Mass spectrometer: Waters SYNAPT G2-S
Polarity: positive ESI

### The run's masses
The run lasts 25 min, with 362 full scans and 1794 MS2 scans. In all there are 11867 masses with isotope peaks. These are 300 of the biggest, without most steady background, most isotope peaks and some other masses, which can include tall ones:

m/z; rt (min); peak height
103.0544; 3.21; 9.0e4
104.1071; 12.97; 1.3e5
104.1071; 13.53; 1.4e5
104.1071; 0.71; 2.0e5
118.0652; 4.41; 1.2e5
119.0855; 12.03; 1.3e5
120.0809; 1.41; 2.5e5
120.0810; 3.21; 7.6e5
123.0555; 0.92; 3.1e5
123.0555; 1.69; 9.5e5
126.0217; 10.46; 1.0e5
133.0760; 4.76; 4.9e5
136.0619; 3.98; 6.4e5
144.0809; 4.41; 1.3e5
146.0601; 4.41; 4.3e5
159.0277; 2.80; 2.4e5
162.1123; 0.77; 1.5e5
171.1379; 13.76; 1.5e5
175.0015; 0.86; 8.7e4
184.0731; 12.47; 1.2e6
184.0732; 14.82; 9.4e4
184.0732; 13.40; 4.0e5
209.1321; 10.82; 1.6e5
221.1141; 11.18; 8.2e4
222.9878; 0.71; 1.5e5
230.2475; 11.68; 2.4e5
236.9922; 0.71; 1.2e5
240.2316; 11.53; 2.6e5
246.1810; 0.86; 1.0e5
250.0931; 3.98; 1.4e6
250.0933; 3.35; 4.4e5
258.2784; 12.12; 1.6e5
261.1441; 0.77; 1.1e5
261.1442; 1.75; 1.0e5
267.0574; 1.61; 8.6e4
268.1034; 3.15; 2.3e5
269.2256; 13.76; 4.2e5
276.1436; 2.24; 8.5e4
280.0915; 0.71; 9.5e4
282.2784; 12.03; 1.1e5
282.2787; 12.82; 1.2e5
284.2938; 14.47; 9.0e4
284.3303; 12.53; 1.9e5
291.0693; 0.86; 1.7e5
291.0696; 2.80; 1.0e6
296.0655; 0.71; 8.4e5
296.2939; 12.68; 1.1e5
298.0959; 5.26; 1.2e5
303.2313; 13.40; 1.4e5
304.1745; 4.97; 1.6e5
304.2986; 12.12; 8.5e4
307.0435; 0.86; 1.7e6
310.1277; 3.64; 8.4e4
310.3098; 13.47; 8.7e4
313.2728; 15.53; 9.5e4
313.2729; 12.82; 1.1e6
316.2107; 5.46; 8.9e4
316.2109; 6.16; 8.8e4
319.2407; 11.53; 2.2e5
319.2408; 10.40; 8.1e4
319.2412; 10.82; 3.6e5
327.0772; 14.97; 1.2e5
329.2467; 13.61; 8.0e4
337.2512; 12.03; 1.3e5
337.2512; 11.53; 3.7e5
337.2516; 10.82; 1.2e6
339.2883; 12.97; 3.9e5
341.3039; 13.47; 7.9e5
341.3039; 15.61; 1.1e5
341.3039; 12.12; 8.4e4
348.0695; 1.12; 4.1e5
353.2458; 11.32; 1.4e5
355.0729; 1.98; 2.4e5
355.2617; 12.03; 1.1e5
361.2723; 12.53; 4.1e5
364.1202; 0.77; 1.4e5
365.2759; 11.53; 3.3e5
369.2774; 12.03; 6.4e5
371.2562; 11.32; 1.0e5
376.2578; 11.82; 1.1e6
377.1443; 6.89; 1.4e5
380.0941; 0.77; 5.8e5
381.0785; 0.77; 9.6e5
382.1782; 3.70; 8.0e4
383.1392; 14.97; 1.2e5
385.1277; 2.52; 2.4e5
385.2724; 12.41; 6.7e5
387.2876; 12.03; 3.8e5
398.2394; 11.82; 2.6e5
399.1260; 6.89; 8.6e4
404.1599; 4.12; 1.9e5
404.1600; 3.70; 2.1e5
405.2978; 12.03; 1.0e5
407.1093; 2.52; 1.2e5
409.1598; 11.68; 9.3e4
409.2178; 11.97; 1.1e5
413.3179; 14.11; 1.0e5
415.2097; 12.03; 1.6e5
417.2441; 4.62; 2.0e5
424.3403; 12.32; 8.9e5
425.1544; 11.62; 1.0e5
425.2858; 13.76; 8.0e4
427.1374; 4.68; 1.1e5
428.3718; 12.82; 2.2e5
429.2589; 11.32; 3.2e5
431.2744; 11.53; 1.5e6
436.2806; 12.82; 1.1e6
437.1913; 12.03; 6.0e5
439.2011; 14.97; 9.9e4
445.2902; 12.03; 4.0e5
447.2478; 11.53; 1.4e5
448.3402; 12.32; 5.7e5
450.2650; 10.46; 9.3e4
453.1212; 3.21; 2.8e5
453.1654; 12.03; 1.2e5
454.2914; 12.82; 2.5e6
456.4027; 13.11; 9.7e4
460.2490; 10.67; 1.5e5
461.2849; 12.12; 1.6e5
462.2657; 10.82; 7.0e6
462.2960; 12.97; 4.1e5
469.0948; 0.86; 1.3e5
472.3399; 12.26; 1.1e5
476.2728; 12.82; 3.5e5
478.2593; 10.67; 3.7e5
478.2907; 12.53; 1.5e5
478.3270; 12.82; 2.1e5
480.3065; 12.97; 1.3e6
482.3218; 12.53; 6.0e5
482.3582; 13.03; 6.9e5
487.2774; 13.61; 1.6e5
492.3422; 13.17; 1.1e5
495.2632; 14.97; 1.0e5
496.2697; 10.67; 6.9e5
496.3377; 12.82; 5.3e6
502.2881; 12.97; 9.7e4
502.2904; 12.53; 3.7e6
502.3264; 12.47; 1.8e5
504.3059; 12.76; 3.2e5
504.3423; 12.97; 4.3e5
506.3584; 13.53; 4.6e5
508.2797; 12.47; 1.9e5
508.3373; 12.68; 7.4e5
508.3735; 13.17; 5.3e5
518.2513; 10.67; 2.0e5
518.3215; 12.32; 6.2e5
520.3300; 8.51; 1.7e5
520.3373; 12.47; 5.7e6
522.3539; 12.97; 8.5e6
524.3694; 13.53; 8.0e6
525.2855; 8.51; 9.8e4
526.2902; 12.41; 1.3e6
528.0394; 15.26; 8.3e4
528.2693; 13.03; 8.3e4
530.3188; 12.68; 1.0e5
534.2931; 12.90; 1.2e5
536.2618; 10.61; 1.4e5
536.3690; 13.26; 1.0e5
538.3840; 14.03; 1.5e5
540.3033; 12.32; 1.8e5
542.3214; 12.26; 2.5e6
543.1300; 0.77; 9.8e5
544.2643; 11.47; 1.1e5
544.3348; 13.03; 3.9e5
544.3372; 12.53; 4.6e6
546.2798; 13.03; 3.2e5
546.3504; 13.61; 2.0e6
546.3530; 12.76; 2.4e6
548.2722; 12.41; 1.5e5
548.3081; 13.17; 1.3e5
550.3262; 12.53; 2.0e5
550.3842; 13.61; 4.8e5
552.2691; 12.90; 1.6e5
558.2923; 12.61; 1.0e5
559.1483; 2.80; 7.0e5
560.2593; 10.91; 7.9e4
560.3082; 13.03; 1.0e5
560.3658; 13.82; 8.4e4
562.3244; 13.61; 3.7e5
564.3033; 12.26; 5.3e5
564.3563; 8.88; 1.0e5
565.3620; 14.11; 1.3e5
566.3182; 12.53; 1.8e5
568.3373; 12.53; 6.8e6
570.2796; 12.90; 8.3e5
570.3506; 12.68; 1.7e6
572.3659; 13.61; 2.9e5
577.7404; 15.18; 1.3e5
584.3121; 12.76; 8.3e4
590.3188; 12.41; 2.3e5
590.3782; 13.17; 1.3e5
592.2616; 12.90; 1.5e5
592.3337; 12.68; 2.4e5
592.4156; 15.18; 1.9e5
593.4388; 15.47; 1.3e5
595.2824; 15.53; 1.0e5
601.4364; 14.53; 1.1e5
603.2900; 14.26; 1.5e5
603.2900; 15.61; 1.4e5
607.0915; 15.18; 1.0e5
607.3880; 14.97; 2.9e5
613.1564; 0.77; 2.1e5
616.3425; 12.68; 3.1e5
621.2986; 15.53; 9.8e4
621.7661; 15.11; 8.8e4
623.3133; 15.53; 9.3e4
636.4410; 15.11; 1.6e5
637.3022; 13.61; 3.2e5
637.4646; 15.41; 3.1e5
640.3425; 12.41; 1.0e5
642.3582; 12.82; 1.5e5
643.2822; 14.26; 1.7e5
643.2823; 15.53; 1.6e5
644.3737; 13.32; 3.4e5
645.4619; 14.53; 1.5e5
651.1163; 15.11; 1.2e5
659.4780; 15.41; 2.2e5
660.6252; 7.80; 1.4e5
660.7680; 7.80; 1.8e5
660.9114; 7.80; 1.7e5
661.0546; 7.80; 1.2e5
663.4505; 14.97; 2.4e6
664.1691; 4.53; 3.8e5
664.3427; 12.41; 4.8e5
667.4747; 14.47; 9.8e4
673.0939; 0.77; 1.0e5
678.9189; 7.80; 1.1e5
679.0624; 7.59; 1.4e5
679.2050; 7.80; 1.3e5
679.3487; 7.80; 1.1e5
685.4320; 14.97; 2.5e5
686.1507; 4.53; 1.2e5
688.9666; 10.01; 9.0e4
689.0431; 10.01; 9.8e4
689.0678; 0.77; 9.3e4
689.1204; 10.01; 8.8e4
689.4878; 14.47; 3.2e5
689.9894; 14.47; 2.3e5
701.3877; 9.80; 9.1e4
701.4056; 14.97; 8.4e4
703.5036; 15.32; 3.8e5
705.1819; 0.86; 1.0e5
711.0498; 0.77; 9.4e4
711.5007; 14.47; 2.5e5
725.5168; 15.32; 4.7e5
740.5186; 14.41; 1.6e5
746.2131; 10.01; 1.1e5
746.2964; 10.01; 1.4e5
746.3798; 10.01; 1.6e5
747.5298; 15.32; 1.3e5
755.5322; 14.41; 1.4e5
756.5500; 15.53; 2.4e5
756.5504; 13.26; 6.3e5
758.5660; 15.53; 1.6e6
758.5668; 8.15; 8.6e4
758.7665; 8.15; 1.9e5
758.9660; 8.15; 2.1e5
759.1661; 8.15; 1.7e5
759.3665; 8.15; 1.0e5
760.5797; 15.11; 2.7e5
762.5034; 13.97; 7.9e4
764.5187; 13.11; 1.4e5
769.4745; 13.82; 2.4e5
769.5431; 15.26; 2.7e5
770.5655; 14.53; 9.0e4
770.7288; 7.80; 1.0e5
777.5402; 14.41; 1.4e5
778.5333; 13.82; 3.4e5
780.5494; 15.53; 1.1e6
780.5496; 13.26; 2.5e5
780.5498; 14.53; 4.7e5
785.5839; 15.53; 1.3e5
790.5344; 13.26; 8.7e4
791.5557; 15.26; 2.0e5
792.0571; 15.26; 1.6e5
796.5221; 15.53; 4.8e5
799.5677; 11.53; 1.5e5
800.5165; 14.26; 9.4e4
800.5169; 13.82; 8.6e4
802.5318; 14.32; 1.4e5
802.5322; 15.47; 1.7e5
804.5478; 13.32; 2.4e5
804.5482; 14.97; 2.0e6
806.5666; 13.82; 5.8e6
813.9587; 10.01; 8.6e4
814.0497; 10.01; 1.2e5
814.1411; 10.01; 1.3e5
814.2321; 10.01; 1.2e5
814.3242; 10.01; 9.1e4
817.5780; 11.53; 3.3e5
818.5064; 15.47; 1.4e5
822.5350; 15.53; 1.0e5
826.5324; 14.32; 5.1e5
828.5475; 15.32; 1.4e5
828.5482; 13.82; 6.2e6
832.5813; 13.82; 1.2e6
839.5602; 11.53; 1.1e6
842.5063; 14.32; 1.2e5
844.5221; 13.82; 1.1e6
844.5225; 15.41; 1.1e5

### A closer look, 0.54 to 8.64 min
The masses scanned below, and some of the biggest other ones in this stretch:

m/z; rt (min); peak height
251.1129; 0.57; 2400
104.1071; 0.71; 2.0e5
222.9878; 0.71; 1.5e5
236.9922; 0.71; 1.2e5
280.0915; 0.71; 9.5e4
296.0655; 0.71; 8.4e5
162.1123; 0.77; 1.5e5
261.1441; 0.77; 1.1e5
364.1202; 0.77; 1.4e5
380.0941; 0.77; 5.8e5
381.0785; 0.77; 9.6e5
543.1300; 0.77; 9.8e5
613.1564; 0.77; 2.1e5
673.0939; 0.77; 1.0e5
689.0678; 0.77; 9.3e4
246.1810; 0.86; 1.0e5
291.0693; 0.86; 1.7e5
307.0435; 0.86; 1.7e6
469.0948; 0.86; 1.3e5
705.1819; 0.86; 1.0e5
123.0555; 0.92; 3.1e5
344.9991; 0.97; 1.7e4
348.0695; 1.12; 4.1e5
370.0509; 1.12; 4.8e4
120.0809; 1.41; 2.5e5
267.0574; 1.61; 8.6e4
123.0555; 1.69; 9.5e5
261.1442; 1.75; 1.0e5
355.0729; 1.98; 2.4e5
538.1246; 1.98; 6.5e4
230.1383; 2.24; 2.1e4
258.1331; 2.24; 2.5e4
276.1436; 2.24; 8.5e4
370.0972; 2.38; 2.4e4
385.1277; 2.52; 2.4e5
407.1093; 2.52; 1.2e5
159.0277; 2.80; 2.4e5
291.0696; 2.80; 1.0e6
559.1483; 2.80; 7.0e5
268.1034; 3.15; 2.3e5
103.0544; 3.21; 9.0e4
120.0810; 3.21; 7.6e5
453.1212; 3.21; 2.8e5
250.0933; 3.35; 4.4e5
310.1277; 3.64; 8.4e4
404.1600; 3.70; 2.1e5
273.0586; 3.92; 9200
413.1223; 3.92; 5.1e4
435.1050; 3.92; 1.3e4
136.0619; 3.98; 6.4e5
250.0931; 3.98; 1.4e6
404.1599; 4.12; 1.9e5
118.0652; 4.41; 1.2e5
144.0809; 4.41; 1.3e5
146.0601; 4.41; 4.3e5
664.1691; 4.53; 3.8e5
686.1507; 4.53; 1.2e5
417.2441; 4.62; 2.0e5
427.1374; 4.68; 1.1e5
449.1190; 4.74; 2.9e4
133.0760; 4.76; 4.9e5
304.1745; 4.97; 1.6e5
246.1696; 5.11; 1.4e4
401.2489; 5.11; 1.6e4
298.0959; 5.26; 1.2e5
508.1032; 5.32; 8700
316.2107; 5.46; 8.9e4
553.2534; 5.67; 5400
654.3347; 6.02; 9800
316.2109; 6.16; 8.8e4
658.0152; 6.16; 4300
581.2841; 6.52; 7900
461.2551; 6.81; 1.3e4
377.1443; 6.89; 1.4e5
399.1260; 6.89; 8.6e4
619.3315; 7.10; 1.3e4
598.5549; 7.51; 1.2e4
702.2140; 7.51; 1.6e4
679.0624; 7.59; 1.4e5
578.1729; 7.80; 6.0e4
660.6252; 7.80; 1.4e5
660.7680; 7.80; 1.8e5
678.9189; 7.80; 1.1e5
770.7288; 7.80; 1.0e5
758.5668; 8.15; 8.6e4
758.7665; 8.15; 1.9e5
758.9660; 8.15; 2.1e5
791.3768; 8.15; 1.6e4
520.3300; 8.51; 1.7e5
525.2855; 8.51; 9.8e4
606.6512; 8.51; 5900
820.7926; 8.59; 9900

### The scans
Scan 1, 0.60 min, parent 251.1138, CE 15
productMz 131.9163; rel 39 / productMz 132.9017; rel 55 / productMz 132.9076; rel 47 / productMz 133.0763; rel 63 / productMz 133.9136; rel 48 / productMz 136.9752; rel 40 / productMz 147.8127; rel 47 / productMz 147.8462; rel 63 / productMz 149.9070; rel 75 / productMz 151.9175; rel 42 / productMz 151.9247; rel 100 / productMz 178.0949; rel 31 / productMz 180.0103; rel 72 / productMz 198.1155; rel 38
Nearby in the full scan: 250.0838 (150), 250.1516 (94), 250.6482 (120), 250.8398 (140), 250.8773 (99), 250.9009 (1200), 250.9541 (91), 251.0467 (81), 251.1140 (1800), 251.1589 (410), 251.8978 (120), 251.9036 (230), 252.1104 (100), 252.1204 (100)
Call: Fragments with one fitting formula: 133.0763 C8H9N2+. No confident formula. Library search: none. The spectrum may be mixed.

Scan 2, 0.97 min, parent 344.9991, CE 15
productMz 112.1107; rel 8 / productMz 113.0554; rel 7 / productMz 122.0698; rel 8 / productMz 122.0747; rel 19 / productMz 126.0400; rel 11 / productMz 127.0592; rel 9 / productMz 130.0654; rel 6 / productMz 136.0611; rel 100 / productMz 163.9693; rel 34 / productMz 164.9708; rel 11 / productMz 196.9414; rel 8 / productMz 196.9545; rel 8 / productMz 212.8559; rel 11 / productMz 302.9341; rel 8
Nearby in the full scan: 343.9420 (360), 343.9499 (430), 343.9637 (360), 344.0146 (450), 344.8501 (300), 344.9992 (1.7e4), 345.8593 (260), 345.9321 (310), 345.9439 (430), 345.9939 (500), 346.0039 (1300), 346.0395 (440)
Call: Fragments with one fitting formula: 130.0654 C9H8N+. Tentative formulas, best first: C9H12N2NaO7P2+ 0.24. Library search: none.

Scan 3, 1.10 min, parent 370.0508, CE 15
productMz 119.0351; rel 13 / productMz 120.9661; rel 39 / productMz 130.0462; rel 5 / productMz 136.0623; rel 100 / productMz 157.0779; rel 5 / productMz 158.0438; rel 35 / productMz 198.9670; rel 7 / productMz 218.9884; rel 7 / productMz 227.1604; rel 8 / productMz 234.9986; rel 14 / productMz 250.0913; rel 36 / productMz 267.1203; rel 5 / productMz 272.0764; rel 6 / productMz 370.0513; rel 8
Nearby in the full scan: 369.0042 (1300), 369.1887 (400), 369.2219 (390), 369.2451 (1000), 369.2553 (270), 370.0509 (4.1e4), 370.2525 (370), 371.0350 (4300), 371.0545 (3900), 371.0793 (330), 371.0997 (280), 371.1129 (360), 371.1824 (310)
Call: [M+Na]+ of C10H14N5O7P: adenosine 5'-monophosphate, Nc1ncnc2c1ncn2C1OC(COP(=O)(O)O)C(O)C1O, or an isomer much like it.
Possible structures for C10H14N5O7P [M+Na]+ (probability):
  adenosine 5'-monophosphate, Nc1ncnc2c1ncn2C1OC(COP(=O)(O)O)C(O)C1O 8%
  Alpha-adenosine monophosphate, Nc1ncnc2ncn(C3OC(COP(=O)(O)O)C(O)C3O)c12 5%
  3'-AMP, Nc1ncnc2c1ncn2C1OC(CO)C(OP(=O)(O)O)C1O 4%
  7-(5-O-phosphono-ribofuranosyl)-7H-purin-2-amine, N=c1nc2ncn(C3OC(COP(=O)(O)O)C(O)C3O)c2c[nH]1 3%
  other 80%
Peaks:
  370.0513 = precursor
  272.0764 = C10H11N5NaO3+ (loss of H3PO4)
  250.0913 = C8H13N5NaO3+
  158.0438 = C5H5N5Na+
  136.0623 = C5H6N5+

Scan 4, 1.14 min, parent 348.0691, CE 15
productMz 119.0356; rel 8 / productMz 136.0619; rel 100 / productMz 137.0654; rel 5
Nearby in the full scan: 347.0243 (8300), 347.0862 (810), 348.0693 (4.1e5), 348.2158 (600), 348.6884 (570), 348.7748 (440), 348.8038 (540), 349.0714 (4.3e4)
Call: Elutes with scan 3, and the two masses fit one molecule, C10H14N5O7P, as [M+Na]+ there and [M+H]+ here. [M+H]+ of C10H14N5O7P; probably adenosine 5'-monophosphate, Nc1ncnc2c1ncn2C1OC(COP(=O)(O)O)C(O)C1O or a near isomer.
Possible structures for C10H14N5O7P [M+H]+ (probability):
  adenosine 5'-monophosphate, Nc1ncnc2c1ncn2C1OC(COP(=O)(O)O)C(O)C1O 29%
  3'-AMP, Nc1ncnc2c1ncn2C1OC(CO)C(OP(=O)(O)O)C1O 5%
  2'-Adenylic acid, Nc1ncnc2c1ncn2C1OC(CO)C(O)C1OP(=O)(O)O 4%
  other 62%
Peaks:
  136.0619 = C5H6N5+
  119.0356 = C5H3N4+

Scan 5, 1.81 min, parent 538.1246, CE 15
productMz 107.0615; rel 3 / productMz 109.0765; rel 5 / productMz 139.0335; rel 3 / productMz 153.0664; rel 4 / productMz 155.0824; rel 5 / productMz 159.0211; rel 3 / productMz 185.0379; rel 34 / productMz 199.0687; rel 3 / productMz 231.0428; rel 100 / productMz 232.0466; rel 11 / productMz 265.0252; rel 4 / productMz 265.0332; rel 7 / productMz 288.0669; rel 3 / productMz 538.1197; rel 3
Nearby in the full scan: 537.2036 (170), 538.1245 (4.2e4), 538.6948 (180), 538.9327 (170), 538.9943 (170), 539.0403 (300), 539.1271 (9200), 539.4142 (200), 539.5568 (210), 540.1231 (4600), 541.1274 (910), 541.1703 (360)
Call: Ion formula C18H28N5O10S2+; adduct and structure open. Class: Carboxylic acids and derivatives.
Peaks:
  185.0379 = C7H9N2O2S+
  155.0824 = C7H11N2O2+
  153.0664 = C7H9N2O2+
  109.0765 = C6H9N2+

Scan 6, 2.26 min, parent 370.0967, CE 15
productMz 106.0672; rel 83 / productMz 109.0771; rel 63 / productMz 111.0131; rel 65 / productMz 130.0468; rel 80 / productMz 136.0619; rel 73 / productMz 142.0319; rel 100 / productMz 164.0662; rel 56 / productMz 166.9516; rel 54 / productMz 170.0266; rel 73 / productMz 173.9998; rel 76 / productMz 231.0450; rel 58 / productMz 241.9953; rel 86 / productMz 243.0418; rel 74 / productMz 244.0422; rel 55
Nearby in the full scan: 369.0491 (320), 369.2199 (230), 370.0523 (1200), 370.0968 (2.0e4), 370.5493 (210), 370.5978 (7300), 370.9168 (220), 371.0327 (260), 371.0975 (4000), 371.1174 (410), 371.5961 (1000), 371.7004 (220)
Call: Reads as multiply charged ion. Another ion of the same compound would help confirm this.

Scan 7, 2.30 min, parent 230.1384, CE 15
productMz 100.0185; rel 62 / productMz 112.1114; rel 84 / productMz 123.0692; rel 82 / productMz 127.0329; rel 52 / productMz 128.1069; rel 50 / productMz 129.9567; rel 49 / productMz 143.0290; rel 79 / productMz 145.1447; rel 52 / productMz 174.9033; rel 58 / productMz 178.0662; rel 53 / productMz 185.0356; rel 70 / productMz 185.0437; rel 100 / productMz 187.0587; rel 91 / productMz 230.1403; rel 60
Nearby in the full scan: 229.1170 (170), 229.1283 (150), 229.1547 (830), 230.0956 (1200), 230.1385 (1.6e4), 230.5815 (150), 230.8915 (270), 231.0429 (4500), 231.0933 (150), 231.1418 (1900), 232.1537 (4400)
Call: No confident formula. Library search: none.

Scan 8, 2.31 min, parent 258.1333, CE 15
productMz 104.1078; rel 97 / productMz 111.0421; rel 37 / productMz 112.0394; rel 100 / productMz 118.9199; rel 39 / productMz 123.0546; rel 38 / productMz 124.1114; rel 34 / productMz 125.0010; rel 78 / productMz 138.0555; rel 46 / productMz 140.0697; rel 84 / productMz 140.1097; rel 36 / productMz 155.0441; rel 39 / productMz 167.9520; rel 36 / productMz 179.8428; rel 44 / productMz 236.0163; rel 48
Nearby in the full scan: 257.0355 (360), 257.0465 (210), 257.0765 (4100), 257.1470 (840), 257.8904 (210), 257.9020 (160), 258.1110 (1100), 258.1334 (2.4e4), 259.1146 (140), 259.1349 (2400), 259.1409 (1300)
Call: Fragments with one fitting formula: 138.0555 C7H8NO2+, 112.0394 C5H6NO2+, 104.1078 C5H14NO+. No confident formula. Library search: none.

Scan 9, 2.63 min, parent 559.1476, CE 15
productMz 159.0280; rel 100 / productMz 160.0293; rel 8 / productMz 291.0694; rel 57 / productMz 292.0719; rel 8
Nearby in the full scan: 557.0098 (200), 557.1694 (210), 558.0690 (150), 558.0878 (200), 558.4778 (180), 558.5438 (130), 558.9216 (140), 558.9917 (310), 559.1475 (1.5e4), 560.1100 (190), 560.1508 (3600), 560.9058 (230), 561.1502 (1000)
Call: Ion formula C20H24N8NaO10+; adduct and structure open.
Peaks:
  159.0280 = C5H4N4NaO+

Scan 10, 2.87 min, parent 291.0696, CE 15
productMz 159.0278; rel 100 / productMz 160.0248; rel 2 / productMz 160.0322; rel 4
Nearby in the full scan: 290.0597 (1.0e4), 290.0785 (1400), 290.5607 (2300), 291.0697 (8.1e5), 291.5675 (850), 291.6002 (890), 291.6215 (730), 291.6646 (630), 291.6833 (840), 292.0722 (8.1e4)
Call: This mass peaks at the same time as that of scan 9, whose fragments include this mass, so it may be a piece formed before the scan. Without that clue: [M+Na]+ of C10H12N4O5: Inosine, O=c1nc[nH]c2c1ncn2C1OC(CO)C(O)C1O, or an isomer much like it.
Possible structures for C10H12N4O5 [M+Na]+ (probability):
  Inosine, O=c1nc[nH]c2c1ncn2C1OC(CO)C(O)C1O 46%
  other 54%
Peaks:
  159.0278 = C5H4N4NaO+

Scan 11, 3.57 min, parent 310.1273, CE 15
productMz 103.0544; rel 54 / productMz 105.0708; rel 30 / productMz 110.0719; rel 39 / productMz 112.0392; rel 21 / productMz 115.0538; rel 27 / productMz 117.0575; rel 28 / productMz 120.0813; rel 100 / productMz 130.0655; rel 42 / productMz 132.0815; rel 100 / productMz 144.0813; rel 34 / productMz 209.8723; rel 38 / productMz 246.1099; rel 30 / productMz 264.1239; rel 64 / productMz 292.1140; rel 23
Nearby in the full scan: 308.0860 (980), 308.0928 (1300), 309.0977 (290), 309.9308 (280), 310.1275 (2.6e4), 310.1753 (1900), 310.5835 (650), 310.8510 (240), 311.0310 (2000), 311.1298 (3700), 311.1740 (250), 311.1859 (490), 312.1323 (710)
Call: Best ion formula, uncertain: C15H20NO6+.
Peaks:
  264.1239 = C14H18NO4+ (loss of CH2O2)
  144.0813 = C10H10N+
  132.0815 = C9H10N+
  130.0655 = C9H8N+
  120.0813 = C8H10N+
  117.0575 = C8H7N+•
  115.0538 = C9H7+
  112.0392 = C5H6NO2+
  105.0708 = C8H9+
  103.0544 = C8H7+

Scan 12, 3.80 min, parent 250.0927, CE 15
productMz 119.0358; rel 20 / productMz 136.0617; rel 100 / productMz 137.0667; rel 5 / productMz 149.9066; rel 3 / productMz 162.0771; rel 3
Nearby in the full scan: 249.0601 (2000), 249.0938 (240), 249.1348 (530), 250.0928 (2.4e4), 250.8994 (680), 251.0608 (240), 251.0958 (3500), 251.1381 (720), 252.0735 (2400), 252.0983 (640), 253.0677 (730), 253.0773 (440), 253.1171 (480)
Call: Ion formula C10H12N5O3+; adduct and structure open. Another ion of the same compound would help confirm this.
Peaks:
  136.0617 = C5H6N5+
  119.0358 = C5H3N4+

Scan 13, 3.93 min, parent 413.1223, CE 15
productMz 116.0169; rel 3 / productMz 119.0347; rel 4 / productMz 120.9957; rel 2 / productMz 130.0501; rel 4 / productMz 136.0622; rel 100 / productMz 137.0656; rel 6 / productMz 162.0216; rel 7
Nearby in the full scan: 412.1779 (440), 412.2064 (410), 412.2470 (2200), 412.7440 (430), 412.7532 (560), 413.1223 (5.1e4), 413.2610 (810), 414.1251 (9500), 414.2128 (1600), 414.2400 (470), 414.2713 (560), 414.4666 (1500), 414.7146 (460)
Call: Ion C15H21N6O6S+, likely [M+H]+ of C15H20N6O6S; structure open. Class: 5'-deoxyribonucleosides.
Possible structures for C15H20N6O6S [M+H]+ (probability):
  CC(=O)NC(CSCC1OC(n2cnc3c(N)ncnc32)C(O)C1O)C(=O)O (in silico) 22%
  other 78%
Peaks:
  136.0622 = C5H6N5+
  130.0501 = C5H8NO3+

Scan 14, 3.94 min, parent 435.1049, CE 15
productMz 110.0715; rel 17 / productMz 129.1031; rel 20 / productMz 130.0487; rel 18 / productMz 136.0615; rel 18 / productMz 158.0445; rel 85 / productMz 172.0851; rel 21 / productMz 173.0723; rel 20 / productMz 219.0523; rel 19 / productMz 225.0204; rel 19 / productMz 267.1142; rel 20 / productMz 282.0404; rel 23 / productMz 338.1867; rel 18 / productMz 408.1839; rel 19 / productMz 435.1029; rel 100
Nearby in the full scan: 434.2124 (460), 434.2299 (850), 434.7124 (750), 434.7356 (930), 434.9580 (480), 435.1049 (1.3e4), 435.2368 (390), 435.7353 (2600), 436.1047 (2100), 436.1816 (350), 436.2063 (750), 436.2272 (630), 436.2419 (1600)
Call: Elutes with scan 13, and the two masses fit one molecule, C15H20N6O6S, as [M+H]+ there and [M+Na]+ here. Without that clue: Fragments with one fitting formula: 129.1031 C6H13N2O+, 110.0715 C5H8N3+. No confident formula. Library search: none.

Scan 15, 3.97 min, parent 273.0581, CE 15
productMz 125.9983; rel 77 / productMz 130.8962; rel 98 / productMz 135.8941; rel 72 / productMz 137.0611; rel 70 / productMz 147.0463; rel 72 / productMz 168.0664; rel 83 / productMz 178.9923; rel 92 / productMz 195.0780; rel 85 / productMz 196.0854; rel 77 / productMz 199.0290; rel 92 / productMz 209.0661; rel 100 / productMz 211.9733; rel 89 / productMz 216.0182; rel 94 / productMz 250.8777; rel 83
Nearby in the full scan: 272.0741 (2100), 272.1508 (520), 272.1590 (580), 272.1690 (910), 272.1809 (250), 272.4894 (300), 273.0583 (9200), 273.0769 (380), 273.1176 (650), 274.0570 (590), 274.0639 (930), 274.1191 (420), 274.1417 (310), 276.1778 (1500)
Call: Ion formula C10H10N4NaO4+; adduct and structure open. Another ion of the same compound would help confirm this. Some main peaks are unassigned, so the spectrum may be mixed.

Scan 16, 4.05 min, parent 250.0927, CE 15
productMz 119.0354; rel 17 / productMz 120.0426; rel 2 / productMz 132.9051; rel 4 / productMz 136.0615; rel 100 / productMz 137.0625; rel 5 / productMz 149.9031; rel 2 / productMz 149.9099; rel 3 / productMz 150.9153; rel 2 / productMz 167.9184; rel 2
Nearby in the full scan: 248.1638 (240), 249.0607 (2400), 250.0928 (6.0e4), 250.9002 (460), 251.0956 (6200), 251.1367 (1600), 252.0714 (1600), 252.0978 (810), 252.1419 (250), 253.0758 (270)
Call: Ion formula C10H12N5O3+; adduct and structure open. Another ion of the same compound would help confirm this.
Peaks:
  136.0615 = C5H6N5+
  119.0354 = C5H3N4+

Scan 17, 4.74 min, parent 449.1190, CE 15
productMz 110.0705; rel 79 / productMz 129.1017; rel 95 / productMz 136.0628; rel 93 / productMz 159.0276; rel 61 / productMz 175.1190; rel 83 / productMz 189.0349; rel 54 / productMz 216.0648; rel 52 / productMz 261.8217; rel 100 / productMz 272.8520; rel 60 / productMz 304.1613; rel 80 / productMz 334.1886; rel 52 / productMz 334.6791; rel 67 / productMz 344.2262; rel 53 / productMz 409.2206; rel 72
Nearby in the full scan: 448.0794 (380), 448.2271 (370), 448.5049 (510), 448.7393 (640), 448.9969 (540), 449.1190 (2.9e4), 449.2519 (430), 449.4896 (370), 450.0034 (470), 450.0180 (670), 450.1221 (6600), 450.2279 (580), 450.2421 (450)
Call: Ion C16H22N6NaO6S+, likely [M+Na]+ of C16H22N6O6S; structure open. Another ion of the same compound would help confirm this.
Peaks:
  216.0648 = C4H14N3O5S+
  175.1190 = C6H15N4O2+
  136.0628 = C5H6N5+
  129.1017 = C6H13N2O+

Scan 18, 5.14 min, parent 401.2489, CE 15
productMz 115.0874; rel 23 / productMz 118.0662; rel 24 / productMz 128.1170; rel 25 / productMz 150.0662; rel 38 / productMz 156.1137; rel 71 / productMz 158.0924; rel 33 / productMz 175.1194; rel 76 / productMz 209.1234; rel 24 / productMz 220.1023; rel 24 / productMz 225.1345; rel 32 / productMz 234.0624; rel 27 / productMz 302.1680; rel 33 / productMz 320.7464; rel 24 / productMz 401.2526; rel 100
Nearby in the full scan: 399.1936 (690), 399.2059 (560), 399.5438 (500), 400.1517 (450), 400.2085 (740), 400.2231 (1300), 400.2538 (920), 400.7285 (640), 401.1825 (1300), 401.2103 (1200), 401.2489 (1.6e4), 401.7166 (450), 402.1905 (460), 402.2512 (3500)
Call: Fragments with one fitting formula: 158.0924 C6H12N3O2+, 118.0662 C8H8N+, 115.0874 C5H11N2O+. No confident formula. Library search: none.

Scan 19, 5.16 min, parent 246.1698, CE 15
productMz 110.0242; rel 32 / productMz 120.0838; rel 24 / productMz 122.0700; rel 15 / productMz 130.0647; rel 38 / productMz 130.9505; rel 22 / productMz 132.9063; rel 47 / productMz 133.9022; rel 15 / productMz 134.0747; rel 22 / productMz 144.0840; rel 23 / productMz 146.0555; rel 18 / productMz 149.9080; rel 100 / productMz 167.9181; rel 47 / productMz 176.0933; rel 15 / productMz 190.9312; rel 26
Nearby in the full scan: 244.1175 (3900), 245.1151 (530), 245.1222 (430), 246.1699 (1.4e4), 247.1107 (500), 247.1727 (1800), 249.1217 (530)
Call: No confident formula. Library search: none.

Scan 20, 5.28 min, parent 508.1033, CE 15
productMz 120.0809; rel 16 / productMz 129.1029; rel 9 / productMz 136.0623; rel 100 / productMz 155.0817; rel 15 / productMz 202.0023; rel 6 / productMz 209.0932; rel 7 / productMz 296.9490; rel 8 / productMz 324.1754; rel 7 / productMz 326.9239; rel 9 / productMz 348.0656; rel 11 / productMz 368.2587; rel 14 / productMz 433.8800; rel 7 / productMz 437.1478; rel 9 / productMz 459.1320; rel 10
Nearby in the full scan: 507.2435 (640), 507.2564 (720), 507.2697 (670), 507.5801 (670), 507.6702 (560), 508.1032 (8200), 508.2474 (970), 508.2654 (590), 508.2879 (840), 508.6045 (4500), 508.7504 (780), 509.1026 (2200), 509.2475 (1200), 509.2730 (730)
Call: Fragments with one fitting formula: 129.1029 C6H13N2O+, 120.0809 C8H10N+. No confident formula. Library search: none. The spectrum may be mixed.

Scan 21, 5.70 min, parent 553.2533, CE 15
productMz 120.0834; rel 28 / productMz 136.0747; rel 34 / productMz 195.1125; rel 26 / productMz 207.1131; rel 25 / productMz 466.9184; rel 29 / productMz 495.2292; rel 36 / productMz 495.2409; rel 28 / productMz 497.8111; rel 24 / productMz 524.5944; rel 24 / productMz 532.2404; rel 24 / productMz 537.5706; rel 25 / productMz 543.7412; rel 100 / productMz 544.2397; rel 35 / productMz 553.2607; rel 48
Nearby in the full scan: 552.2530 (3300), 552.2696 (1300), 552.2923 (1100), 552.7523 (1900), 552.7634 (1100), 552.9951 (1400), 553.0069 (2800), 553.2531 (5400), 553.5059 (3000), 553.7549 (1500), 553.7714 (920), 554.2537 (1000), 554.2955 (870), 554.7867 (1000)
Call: Best ion formula, uncertain: C28H42O9P+. Another ion of the same compound would help confirm this. Some main peaks are unassigned, so the spectrum may be mixed. The spectrum may be mixed.

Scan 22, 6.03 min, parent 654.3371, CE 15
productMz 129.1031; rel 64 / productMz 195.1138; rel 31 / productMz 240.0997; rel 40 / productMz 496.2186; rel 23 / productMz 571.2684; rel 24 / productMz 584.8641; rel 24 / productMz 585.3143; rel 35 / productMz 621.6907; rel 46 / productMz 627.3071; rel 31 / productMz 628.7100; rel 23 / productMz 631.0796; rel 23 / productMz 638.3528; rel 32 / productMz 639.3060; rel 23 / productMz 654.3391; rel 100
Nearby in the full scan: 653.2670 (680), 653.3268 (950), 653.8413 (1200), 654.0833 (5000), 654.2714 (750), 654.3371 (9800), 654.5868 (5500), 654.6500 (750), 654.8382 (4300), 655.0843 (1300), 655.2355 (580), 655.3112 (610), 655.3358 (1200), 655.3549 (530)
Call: Fragments with one fitting formula: 129.1031 C6H13N2O+. No confident formula. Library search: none. The spectrum may be mixed.

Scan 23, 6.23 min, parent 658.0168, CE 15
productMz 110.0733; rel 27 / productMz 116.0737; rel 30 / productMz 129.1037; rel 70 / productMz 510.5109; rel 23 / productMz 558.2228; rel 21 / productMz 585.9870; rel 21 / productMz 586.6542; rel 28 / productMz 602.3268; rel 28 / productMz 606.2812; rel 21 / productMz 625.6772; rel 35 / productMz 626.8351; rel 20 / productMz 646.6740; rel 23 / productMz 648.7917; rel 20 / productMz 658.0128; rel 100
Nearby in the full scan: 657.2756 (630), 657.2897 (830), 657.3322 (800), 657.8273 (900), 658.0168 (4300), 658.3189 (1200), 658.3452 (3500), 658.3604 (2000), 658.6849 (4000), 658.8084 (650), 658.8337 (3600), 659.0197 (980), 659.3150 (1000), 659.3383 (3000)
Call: No confident formula. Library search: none. The spectrum may be mixed.

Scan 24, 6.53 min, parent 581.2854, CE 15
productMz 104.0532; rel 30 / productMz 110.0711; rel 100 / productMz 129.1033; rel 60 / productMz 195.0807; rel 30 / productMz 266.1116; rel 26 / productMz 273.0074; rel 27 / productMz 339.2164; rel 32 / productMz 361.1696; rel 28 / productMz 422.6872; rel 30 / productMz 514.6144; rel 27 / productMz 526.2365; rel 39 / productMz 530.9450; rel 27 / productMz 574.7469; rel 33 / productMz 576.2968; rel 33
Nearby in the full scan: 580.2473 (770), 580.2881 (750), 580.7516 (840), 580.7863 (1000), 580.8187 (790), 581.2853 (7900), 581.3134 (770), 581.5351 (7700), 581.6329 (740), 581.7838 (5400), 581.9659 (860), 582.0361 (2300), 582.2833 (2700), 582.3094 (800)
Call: Fragments with one fitting formula: 129.1033 C6H13N2O+, 110.0711 C5H8N3+. No confident formula. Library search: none. The spectrum may be mixed.

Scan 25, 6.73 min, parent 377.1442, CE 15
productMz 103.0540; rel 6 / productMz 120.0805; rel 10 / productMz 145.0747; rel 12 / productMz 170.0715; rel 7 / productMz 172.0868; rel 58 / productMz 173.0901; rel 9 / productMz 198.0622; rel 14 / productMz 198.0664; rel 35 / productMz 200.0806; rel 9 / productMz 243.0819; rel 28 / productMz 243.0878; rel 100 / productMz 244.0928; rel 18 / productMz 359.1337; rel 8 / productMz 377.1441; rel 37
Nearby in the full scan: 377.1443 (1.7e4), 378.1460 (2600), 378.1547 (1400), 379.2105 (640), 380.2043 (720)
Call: [M+H]+ of C17H20N4O6, probably Riboflavin, Cc1cc2nc3c(=O)[nH]c(=O)nc-3n(CC(O)C(O)C(O)CO)c2cc1C. Class: Pteridines and derivatives. This scan alone may not settle the call.
Possible structures for C17H20N4O6 [M+H]+ (probability):
  Riboflavin, Cc1cc2nc3c(=O)[nH]c(=O)nc-3n(CC(O)C(O)C(O)CO)c2cc1C 83%
  other 17%
Peaks:
  377.1441 = precursor
  198.0664 = C11H8N3O+
  172.0868 = C10H10N3+
  170.0715 = C10H8N3+
  120.0805 = C8H10N+
  103.0540 = C8H7+

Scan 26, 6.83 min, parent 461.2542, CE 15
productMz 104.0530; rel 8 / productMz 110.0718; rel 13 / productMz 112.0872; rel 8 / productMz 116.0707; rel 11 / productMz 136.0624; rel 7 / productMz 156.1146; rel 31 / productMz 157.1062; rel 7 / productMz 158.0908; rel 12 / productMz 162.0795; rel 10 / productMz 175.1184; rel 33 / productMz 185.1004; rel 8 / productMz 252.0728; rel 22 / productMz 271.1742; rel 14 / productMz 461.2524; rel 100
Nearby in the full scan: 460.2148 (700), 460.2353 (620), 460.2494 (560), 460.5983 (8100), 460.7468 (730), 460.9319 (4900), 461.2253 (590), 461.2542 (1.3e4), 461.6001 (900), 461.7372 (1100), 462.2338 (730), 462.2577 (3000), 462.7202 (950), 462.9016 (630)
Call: Fragments with one fitting formula: 116.0707 C5H10NO2+, 112.0872 C5H10N3+. No confident formula. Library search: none. The spectrum may be mixed.

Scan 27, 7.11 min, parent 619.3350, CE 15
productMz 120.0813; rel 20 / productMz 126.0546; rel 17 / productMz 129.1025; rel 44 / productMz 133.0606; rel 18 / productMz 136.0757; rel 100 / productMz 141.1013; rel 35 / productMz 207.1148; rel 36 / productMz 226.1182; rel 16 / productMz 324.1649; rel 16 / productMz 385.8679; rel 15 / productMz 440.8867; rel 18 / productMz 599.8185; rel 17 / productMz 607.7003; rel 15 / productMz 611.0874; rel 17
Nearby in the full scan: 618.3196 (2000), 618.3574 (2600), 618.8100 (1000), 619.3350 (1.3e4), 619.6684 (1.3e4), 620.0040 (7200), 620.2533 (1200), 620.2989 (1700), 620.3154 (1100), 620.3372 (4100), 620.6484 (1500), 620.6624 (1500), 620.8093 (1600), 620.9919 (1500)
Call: Fragments with one fitting formula: 129.1025 C6H13N2O+, 120.0813 C8H10N+. No confident formula. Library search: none. The spectrum may be mixed.

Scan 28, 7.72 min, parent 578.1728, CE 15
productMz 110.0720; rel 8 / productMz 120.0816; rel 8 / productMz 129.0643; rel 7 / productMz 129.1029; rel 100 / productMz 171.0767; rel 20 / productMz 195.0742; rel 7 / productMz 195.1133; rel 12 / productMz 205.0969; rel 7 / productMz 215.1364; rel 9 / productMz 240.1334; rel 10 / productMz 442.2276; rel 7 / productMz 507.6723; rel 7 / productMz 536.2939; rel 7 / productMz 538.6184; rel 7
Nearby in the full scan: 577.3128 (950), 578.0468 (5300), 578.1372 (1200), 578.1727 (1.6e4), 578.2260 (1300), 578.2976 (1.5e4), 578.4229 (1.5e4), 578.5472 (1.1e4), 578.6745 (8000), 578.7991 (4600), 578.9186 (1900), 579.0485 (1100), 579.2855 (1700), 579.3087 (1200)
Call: Reads as multiply charged ion. Another ion of the same compound would help confirm this. The spectrum may be mixed.

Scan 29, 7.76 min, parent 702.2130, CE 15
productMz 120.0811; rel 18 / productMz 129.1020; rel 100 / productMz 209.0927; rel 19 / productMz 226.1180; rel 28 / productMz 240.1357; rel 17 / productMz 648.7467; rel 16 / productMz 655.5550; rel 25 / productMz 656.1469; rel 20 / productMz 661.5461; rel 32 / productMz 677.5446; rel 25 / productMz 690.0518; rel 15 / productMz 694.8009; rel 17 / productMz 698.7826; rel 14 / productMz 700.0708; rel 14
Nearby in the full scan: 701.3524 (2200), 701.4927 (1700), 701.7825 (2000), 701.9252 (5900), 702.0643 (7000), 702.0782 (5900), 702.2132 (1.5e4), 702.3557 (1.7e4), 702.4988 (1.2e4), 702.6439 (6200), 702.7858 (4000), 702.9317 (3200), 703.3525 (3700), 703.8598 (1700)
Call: Fragments with one fitting formula: 120.0811 C8H10N+. No confident formula. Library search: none. The spectrum may be mixed.

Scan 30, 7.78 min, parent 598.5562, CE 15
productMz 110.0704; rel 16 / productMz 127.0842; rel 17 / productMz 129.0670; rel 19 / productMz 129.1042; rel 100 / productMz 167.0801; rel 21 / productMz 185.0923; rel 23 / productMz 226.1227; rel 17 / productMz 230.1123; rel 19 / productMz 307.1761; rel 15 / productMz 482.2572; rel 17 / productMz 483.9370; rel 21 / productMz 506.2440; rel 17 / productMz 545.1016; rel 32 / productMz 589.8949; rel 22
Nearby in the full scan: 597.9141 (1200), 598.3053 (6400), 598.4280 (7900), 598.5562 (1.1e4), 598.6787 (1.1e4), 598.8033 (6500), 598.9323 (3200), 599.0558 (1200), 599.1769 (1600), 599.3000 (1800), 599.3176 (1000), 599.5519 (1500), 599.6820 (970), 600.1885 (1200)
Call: No confident formula. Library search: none. The spectrum may be mixed.

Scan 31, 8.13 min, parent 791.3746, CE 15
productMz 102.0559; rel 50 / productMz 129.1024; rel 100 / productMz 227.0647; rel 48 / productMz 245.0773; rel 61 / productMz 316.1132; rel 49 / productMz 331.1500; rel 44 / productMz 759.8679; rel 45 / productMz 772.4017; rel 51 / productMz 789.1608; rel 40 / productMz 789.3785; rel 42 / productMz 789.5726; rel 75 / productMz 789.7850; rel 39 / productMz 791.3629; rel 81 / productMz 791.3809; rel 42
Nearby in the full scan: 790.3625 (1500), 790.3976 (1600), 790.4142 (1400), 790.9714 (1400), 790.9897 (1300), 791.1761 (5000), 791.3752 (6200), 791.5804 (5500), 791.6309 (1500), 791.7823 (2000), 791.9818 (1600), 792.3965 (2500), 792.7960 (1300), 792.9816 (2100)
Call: Fragments with one fitting formula: 129.1024 C6H13N2O+, 102.0559 C4H8NO2+. No confident formula. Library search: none. The spectrum may be mixed.

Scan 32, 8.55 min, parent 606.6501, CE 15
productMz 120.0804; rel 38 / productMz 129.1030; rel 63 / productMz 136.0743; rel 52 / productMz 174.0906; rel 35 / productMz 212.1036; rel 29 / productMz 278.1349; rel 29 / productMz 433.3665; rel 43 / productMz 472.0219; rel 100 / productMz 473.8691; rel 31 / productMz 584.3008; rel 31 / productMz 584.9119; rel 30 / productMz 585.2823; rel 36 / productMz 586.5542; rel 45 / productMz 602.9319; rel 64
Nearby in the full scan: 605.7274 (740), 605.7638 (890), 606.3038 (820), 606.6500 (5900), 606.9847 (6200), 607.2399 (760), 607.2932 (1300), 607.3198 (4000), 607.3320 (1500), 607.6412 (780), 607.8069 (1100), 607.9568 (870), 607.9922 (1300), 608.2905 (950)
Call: Fragments with one fitting formula: 129.1030 C6H13N2O+, 120.0804 C8H10N+. No confident formula. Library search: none. The spectrum may be mixed.

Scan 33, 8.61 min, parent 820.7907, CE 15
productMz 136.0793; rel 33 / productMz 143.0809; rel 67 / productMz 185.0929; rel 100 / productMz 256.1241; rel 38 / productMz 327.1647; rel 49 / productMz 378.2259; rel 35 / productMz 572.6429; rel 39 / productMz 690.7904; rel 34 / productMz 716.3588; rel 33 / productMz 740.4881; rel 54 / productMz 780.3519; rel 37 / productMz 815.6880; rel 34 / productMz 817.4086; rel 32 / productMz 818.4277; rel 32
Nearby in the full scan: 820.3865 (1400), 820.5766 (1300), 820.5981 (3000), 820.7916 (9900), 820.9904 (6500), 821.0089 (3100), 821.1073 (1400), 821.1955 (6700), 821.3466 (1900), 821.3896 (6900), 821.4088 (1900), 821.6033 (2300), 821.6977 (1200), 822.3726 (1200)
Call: No confident formula. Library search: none. The spectrum may be mixed.

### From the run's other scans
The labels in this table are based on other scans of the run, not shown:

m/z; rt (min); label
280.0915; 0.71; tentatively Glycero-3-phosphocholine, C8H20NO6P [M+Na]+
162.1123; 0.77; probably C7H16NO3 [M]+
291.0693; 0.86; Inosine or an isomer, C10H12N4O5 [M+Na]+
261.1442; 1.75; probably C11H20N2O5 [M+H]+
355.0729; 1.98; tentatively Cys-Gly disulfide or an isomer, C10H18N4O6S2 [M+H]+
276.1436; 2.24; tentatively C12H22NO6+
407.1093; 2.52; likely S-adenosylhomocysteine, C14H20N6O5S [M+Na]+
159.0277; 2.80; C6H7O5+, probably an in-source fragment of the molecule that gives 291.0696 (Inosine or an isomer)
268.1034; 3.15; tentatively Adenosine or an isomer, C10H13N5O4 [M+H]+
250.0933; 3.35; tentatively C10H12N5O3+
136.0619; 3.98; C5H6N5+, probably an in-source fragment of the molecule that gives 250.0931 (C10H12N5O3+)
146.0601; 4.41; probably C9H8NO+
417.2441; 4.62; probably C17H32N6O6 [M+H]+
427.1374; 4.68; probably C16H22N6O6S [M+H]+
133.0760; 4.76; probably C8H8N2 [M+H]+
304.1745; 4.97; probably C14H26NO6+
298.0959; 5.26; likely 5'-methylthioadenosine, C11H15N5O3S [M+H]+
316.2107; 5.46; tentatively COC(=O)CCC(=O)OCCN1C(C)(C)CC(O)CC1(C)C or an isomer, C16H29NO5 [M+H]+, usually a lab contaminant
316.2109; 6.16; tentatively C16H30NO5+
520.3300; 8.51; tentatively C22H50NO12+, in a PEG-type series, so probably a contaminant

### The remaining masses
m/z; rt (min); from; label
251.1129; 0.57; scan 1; unlabelled
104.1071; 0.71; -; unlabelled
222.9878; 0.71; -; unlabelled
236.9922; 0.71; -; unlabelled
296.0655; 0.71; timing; probably [M+K]+ of the molecule that gives 280.0915 (tentatively Glycero-3-phosphocholine)
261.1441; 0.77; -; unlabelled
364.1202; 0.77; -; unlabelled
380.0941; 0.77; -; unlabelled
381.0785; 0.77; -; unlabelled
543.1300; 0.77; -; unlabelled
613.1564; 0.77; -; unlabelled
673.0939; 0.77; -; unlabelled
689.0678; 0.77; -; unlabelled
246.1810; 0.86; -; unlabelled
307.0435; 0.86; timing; probably [M+K]+ of the molecule that gives 291.0693 (Inosine or an isomer)
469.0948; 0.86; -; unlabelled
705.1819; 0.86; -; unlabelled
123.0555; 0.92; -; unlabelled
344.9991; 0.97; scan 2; unlabelled
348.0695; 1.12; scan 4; likely adenosine 5'-monophosphate or an isomer, C10H14N5O7P [M+H]+
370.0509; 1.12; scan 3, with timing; probably [M+Na]+ of the molecule that gives 348.0695 (likely adenosine 5'-monophosphate or an isomer)
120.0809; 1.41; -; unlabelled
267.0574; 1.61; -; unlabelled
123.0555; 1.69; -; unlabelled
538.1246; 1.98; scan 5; C18H28N5O10S2+
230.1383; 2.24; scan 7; unlabelled
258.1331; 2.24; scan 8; unlabelled
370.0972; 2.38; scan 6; probably a multiply charged ion
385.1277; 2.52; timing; probably [M+H]+ of the molecule that gives 407.1093 (likely S-adenosylhomocysteine)
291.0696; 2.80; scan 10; Inosine or an isomer, C10H12N4O5 [M+Na]+
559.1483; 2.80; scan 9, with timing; probably [2M+Na]+ of the molecule that gives 291.0696 (Inosine or an isomer)
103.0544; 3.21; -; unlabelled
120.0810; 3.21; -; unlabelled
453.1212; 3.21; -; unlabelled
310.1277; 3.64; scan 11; tentatively C15H20NO6+
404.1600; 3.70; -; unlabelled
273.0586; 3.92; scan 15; probably C10H10N4NaO4+ (the spectrum may be mixed)
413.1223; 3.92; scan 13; probably C15H20N6O6S [M+H]+
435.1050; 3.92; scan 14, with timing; probably [M+Na]+ of the molecule that gives 413.1223 (C15H20N6O6S)
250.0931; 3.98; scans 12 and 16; probably C10H12N5O3+
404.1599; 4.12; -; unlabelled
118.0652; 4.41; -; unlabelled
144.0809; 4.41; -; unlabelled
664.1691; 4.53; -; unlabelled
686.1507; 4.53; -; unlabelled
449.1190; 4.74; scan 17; probably C16H22N6O6S [M+Na]+
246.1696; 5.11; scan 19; unlabelled
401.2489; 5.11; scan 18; unlabelled
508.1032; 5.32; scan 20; unlabelled
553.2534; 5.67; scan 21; tentatively C28H42O9P+ (the spectrum may be mixed)
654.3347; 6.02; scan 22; unlabelled
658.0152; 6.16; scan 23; unlabelled
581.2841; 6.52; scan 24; unlabelled
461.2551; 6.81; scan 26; unlabelled
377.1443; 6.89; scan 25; likely Riboflavin, C17H20N4O6 [M+H]+
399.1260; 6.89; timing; probably [M+Na]+ of the molecule that gives 377.1443 (likely Riboflavin)
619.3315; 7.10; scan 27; unlabelled
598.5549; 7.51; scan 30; unlabelled
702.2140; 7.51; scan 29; unlabelled
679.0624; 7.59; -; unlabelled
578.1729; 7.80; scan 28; probably a multiply charged ion
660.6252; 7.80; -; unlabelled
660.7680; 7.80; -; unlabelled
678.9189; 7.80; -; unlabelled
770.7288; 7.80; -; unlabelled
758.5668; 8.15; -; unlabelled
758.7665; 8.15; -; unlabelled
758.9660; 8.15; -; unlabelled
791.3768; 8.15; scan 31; unlabelled
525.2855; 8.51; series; likely an ethoxylated polymer, in a series with steps of C2H4O
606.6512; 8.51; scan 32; unlabelled
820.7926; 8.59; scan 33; unlabelled

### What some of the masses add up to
- At 0.71 min, 2 masses probably come from one molecule, tentatively Glycero-3-phosphocholine (C8H20NO6P): 280.0915 [M+Na]+ and 296.0655 [M+K]+.
- At 0.86 min, 2 masses probably come from one molecule, Inosine or an isomer (C10H12N4O5): 291.0693 [M+Na]+ and 307.0435 [M+K]+.
- At 1.12 min, 2 masses probably come from one molecule, likely adenosine 5'-monophosphate or an isomer (C10H14N5O7P): 348.0695 [M+H]+ and 370.0509 [M+Na]+.
- At 2.52 min, 2 masses probably come from one molecule, likely S-adenosylhomocysteine (C14H20N6O5S): 407.1093 [M+Na]+ and 385.1277 [M+H]+.
- At 2.80 min, 3 masses probably come from one molecule, Inosine or an isomer (C10H12N4O5): 291.0696 [M+Na]+, 559.1483 [2M+Na]+ and 159.0277 fragment.
- At 3.92 min, 2 masses probably come from one molecule, C15H20N6O6S: 413.1223 [M+H]+ and 435.1050 [M+Na]+.
- At 6.89 min, 2 masses probably come from one molecule, likely Riboflavin (C17H20N4O6): 377.1443 [M+H]+ and 399.1260 [M+Na]+.